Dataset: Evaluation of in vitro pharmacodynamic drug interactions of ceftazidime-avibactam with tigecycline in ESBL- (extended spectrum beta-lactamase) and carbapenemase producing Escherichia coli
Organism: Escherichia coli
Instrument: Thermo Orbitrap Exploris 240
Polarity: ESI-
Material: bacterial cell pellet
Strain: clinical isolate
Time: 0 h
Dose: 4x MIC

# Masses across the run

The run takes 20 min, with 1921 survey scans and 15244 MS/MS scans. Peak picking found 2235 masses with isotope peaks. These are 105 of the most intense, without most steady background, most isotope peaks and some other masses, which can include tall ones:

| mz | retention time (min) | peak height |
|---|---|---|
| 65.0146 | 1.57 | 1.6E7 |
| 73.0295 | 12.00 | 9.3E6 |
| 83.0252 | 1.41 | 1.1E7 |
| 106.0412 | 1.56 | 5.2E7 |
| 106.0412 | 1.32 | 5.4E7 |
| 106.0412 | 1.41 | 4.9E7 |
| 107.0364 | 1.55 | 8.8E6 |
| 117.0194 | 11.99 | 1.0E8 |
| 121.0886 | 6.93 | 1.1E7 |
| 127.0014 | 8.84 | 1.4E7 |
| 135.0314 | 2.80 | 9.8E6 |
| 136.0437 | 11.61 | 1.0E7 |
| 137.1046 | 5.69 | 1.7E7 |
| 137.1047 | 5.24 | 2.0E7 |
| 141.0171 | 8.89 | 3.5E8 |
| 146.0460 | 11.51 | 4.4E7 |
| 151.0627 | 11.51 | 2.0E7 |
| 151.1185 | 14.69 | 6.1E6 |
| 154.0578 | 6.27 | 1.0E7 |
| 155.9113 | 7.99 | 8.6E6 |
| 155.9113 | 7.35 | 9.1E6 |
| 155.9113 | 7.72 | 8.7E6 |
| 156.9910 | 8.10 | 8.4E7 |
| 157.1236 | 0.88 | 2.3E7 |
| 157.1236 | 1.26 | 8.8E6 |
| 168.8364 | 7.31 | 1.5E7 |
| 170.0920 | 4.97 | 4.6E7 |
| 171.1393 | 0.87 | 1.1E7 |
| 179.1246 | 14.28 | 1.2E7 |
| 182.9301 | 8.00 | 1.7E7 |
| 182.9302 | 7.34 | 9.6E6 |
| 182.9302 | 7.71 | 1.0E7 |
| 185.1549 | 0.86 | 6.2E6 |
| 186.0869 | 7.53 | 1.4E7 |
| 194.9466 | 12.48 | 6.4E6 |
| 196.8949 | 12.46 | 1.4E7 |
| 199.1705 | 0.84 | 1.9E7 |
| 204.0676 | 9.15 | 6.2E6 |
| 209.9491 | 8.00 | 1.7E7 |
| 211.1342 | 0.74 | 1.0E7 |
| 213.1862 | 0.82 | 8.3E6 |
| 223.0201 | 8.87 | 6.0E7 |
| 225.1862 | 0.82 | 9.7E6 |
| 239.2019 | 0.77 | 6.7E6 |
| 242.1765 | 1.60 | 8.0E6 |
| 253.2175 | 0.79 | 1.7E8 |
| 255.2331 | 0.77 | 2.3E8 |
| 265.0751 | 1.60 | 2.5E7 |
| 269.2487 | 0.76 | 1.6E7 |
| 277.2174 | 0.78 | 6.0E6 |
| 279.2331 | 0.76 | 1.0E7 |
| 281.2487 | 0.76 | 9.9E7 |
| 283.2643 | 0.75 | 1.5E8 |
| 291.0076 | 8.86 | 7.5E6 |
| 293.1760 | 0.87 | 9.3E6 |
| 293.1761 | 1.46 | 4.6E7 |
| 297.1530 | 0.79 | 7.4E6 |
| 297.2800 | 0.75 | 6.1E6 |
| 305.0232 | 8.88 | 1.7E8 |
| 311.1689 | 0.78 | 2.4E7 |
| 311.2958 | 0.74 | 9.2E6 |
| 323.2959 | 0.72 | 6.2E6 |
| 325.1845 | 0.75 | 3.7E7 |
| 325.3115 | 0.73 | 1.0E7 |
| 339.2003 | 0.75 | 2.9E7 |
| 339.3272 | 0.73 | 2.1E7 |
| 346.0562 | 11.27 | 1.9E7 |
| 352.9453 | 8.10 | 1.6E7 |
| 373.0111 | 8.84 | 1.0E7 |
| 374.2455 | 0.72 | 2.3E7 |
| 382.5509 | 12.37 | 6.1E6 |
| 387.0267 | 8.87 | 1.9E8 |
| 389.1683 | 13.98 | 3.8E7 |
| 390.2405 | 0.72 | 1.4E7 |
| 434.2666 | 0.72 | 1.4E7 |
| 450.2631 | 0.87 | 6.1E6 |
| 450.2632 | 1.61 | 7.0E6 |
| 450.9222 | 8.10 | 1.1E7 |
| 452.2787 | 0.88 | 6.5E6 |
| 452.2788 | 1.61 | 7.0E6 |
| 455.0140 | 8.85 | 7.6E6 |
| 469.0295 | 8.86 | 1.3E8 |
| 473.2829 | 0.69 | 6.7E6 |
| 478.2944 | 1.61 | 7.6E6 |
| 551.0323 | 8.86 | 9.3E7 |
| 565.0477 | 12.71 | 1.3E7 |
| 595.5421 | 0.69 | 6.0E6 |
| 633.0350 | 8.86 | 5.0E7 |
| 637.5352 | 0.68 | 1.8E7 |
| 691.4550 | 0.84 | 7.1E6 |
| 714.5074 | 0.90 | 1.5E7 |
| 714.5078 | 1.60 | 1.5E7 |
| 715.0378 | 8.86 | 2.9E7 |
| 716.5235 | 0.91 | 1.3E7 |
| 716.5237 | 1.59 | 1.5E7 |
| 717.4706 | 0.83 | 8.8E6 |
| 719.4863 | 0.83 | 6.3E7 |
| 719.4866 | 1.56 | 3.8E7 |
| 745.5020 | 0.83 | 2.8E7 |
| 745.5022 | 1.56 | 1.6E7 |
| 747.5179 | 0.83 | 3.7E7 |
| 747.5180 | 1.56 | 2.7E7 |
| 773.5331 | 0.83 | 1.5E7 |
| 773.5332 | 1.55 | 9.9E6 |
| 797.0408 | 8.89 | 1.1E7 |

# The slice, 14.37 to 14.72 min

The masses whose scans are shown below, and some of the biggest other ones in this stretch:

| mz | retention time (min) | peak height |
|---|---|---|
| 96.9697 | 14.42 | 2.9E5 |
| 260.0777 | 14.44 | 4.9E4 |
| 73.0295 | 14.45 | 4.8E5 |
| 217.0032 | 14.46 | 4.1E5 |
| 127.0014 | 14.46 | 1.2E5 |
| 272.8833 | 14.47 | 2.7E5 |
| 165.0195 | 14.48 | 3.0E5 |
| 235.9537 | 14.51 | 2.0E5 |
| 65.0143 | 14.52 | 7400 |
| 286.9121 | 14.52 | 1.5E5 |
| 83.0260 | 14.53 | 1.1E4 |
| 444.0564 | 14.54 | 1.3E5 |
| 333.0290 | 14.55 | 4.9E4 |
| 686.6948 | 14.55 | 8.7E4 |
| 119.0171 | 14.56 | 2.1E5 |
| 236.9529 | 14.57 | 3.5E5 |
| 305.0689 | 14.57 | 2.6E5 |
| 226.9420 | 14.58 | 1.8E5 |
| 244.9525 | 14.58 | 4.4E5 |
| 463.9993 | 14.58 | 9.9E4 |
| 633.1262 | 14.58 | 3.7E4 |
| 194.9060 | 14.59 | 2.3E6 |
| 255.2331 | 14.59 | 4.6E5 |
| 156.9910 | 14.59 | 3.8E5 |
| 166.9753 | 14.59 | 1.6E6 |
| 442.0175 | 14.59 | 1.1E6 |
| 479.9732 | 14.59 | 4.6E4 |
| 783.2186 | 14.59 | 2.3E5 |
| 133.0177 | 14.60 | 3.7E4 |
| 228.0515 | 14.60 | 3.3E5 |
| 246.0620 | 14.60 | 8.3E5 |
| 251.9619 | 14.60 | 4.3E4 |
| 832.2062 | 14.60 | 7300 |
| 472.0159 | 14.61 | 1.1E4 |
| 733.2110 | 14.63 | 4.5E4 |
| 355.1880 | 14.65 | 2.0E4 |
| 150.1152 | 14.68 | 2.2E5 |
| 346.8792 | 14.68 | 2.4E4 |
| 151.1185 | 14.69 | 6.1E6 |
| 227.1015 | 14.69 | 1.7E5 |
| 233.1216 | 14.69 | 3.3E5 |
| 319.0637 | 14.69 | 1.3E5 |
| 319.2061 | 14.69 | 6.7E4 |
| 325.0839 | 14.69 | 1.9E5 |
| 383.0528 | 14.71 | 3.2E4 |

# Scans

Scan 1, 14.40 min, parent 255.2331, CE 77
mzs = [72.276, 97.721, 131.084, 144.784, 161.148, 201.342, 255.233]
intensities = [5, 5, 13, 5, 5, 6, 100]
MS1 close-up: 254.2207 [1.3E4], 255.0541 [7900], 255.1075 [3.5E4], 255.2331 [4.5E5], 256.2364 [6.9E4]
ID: Ion formula C16H31O2-; adduct and structure open. A better scan would help confirm this.

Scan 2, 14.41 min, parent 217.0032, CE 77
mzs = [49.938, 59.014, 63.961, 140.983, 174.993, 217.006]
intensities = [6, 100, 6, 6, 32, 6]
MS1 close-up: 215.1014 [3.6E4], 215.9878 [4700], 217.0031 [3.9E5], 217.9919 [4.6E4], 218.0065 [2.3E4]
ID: Mass differences fit C2H2O to 174.993. No formula scored well. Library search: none.

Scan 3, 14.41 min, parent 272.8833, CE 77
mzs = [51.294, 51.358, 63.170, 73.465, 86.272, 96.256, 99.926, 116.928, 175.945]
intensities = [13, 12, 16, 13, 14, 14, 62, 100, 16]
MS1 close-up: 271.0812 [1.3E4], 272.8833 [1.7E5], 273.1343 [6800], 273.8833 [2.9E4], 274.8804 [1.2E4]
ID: Reads as inorganic or metal-containing ion. A better scan would help confirm this.

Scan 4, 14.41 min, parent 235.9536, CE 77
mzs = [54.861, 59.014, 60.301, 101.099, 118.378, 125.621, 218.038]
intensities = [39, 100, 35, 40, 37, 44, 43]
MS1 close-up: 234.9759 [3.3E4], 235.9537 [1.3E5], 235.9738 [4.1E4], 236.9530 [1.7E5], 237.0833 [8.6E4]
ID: Reads as inorganic or metal-containing ion. A better scan would help confirm this.

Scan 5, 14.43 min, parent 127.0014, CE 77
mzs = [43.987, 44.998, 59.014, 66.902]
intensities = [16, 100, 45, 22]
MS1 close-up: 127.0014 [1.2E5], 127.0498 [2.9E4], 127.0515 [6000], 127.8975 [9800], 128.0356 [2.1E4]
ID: Reads as salt cluster ion (C3H4O4Na-).

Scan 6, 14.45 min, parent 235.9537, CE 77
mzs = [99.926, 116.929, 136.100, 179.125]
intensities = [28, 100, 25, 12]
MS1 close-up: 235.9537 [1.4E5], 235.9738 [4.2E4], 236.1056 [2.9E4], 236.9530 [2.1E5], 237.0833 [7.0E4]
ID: Reads as inorganic or metal-containing ion.

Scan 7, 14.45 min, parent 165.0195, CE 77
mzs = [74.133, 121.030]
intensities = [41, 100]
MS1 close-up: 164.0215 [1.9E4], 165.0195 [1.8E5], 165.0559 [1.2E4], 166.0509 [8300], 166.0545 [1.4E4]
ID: Likely formula C8H6O4 ([M-H]-, ion C8H5O4-). A better scan would help confirm this.
Peak formulas, by exact mass:
m/z 121.030 C7H5O2-

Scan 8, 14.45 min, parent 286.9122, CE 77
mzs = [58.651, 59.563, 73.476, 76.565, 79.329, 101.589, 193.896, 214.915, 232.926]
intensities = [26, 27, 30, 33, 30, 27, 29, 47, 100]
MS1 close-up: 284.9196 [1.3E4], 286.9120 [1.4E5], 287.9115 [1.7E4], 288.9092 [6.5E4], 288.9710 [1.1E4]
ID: Reads as inorganic or metal-containing ion. A better scan would help confirm this.

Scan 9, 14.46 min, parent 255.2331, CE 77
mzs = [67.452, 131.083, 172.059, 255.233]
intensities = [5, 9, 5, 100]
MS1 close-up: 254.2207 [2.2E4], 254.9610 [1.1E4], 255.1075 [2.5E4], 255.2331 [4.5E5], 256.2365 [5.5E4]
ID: Ion formula C16H31O2-; adduct and structure open. A better scan would help confirm this.

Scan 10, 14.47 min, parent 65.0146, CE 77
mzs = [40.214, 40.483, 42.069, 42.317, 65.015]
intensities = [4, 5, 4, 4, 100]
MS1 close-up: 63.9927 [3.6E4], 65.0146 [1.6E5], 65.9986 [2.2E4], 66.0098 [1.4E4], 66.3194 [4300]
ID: Ion formula C3HN2-; adduct and structure open. A better scan would help confirm this.

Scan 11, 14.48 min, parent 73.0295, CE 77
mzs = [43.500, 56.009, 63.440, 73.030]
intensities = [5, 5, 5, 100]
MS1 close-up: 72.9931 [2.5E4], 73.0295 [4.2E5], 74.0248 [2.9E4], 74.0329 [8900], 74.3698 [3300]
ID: Tentative composition C3H5O2-. A better scan would help confirm this.

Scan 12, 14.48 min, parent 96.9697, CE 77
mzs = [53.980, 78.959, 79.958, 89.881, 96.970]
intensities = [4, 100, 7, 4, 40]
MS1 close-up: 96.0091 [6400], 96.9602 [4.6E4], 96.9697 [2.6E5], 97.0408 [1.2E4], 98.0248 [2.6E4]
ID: Ion formula H2O4P-; adduct and structure open. May be an in-source fragment.
Peak formulas, by exact mass:
m/z 78.959 O3P-
m/z 96.970 H2O4P- precursor

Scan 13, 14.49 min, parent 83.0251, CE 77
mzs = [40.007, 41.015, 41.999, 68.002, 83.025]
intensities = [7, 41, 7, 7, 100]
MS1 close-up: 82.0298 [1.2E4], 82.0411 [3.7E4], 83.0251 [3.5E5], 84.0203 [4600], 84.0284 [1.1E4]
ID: Likely formula C3H4N2O ([M-H]-, ion C3H3N2O-).
Peak formulas, by exact mass:
m/z 41.999 CNO-
m/z 68.002 C2N2O-•
m/z 83.025 C3H3N2O- precursor
Possible structures for C3H4N2O [M-H]- (probability):
N-cyanoacetamide, CC(=O)NC#N: 43%
other: 57%

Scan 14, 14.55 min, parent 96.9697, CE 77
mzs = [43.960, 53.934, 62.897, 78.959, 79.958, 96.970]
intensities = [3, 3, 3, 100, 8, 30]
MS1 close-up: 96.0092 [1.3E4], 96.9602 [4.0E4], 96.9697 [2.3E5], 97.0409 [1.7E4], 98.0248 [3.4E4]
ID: Tentative composition CH2ClO3-. A better scan would help confirm this.
Peak formulas, by exact mass:
m/z 78.959 CClO2-
m/z 96.970 CH2ClO3- precursor
Possible structures for CH3ClO3 [M-H]- (probability):
chloromethanetriol, OC(O)(O)Cl: 21%
other: 79%

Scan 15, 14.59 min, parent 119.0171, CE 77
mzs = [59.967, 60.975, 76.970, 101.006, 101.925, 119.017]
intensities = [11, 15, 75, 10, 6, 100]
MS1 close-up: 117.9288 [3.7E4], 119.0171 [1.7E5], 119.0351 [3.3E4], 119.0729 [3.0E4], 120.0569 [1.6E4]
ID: Tentative composition C4H7O2S-.
Peak formulas, by exact mass:
m/z 60.975 CHOS-
m/z 76.970 CHO2S-
m/z 101.006 C4H5OS-
m/z 119.017 C4H7O2S- precursor

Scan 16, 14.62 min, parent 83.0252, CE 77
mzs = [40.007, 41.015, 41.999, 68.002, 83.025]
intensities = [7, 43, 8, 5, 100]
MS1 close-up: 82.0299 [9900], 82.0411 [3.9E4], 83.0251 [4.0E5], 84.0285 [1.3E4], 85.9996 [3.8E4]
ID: Likely formula C3H4N2O ([M-H]-, ion C3H3N2O-).
Peak formulas, by exact mass:
m/z 41.999 CNO-
m/z 68.002 C2N2O-•
m/z 83.025 C3H3N2O- precursor
Possible structures for C3H4N2O [M-H]- (probability):
N-cyanoacetamide, CC(=O)NC#N: 43%
other: 57%

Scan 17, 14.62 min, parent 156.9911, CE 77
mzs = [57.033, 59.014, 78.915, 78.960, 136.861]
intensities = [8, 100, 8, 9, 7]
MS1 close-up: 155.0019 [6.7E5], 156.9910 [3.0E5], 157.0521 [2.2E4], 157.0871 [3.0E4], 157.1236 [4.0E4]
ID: Mass differences fit H3PO4 to 59.014. No formula scored well. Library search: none.

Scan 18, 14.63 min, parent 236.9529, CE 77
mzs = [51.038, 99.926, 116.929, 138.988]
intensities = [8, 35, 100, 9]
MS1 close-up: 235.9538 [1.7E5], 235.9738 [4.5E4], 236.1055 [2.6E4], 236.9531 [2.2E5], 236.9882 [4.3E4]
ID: Reads as inorganic or metal-containing ion.

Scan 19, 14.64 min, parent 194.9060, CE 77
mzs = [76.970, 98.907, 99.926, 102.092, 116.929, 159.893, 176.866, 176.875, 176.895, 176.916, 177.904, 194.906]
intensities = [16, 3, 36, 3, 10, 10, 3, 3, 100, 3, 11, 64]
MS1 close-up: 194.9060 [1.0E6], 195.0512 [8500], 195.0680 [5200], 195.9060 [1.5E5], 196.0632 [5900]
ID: Reads as inorganic or metal-containing ion.

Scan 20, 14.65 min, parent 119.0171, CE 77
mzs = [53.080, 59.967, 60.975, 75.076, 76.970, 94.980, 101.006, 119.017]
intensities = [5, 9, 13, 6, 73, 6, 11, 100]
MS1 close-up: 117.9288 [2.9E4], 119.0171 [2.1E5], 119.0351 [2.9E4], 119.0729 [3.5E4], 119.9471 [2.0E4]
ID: Tentative composition C4H7O2S-. Class: Sulfonyls.
Peak formulas, by exact mass:
m/z 60.975 CHOS-
m/z 76.970 CHO2S-
m/z 101.006 C4H5OS-
m/z 119.017 C4H7O2S- precursor

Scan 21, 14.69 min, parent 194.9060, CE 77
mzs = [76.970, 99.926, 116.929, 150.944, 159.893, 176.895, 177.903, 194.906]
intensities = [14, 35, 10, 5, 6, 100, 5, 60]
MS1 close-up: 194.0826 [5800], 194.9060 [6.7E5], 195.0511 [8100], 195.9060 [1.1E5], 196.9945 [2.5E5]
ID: Reads as inorganic or metal-containing ion.

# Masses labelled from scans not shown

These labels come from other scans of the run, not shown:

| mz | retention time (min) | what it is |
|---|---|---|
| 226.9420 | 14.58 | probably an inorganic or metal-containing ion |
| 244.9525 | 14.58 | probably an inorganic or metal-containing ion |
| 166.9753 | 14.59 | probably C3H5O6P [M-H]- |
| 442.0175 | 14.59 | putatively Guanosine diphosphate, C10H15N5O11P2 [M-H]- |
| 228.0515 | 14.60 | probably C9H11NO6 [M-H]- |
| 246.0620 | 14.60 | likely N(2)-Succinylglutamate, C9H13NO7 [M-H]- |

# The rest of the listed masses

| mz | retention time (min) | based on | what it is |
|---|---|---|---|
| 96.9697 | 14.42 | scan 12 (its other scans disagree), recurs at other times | probably H2O4P- (perhaps background, or a peak's tail) |
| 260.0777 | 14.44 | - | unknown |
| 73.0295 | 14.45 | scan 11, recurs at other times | tentatively C3H5O2- (perhaps background, or a peak's tail) |
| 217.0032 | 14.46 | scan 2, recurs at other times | unknown (perhaps background, or a peak's tail) |
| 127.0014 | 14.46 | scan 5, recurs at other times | probably a salt cluster ion (perhaps background, or a peak's tail) |
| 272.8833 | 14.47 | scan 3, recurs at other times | probably an inorganic or metal-containing ion (perhaps background, or a peak's tail) |
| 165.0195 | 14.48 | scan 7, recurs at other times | probably C8H6O4 [M-H]- (perhaps background, or a peak's tail) |
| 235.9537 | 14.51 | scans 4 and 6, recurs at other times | probably an inorganic or metal-containing ion (perhaps background, or a peak's tail) |
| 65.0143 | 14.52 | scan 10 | probably C3HN2- |
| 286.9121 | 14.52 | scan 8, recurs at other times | probably an inorganic or metal-containing ion (perhaps background, or a peak's tail) |
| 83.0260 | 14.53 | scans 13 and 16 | probably C3H4N2O [M-H]- |
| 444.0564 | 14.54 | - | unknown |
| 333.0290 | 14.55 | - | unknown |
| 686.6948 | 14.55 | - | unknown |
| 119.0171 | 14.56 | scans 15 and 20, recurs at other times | tentatively C4H7O2S- (perhaps background, or a peak's tail) |
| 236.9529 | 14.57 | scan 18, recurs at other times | probably an inorganic or metal-containing ion (perhaps background, or a peak's tail) |
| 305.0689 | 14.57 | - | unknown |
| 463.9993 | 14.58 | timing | probably [M+Na-2H]- of the molecule that gives 442.0175 (putatively Guanosine diphosphate) |
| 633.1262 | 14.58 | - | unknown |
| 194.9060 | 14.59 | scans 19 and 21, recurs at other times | probably an inorganic or metal-containing ion (perhaps background, or a peak's tail) |
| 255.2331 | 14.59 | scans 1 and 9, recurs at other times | probably C16H31O2- (perhaps background, or a peak's tail) |
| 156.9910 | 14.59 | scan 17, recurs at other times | unknown (perhaps background, or a peak's tail) |
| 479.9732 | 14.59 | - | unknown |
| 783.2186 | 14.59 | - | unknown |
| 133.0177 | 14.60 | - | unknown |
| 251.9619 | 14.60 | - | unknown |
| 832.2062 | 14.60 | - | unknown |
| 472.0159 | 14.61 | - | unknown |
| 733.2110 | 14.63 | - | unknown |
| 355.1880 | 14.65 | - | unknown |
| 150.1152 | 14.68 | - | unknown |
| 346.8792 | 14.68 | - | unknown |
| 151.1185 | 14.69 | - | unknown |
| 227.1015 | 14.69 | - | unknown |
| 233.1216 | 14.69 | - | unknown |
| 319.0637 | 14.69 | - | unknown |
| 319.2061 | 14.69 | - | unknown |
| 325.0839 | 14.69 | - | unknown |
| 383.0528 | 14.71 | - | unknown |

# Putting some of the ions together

- At 14.59 min, 2 masses probably come from one molecule, putatively Guanosine diphosphate (C10H15N5O11P2): 442.0175 [M-H]- and 463.9993 [M+Na-2H]-.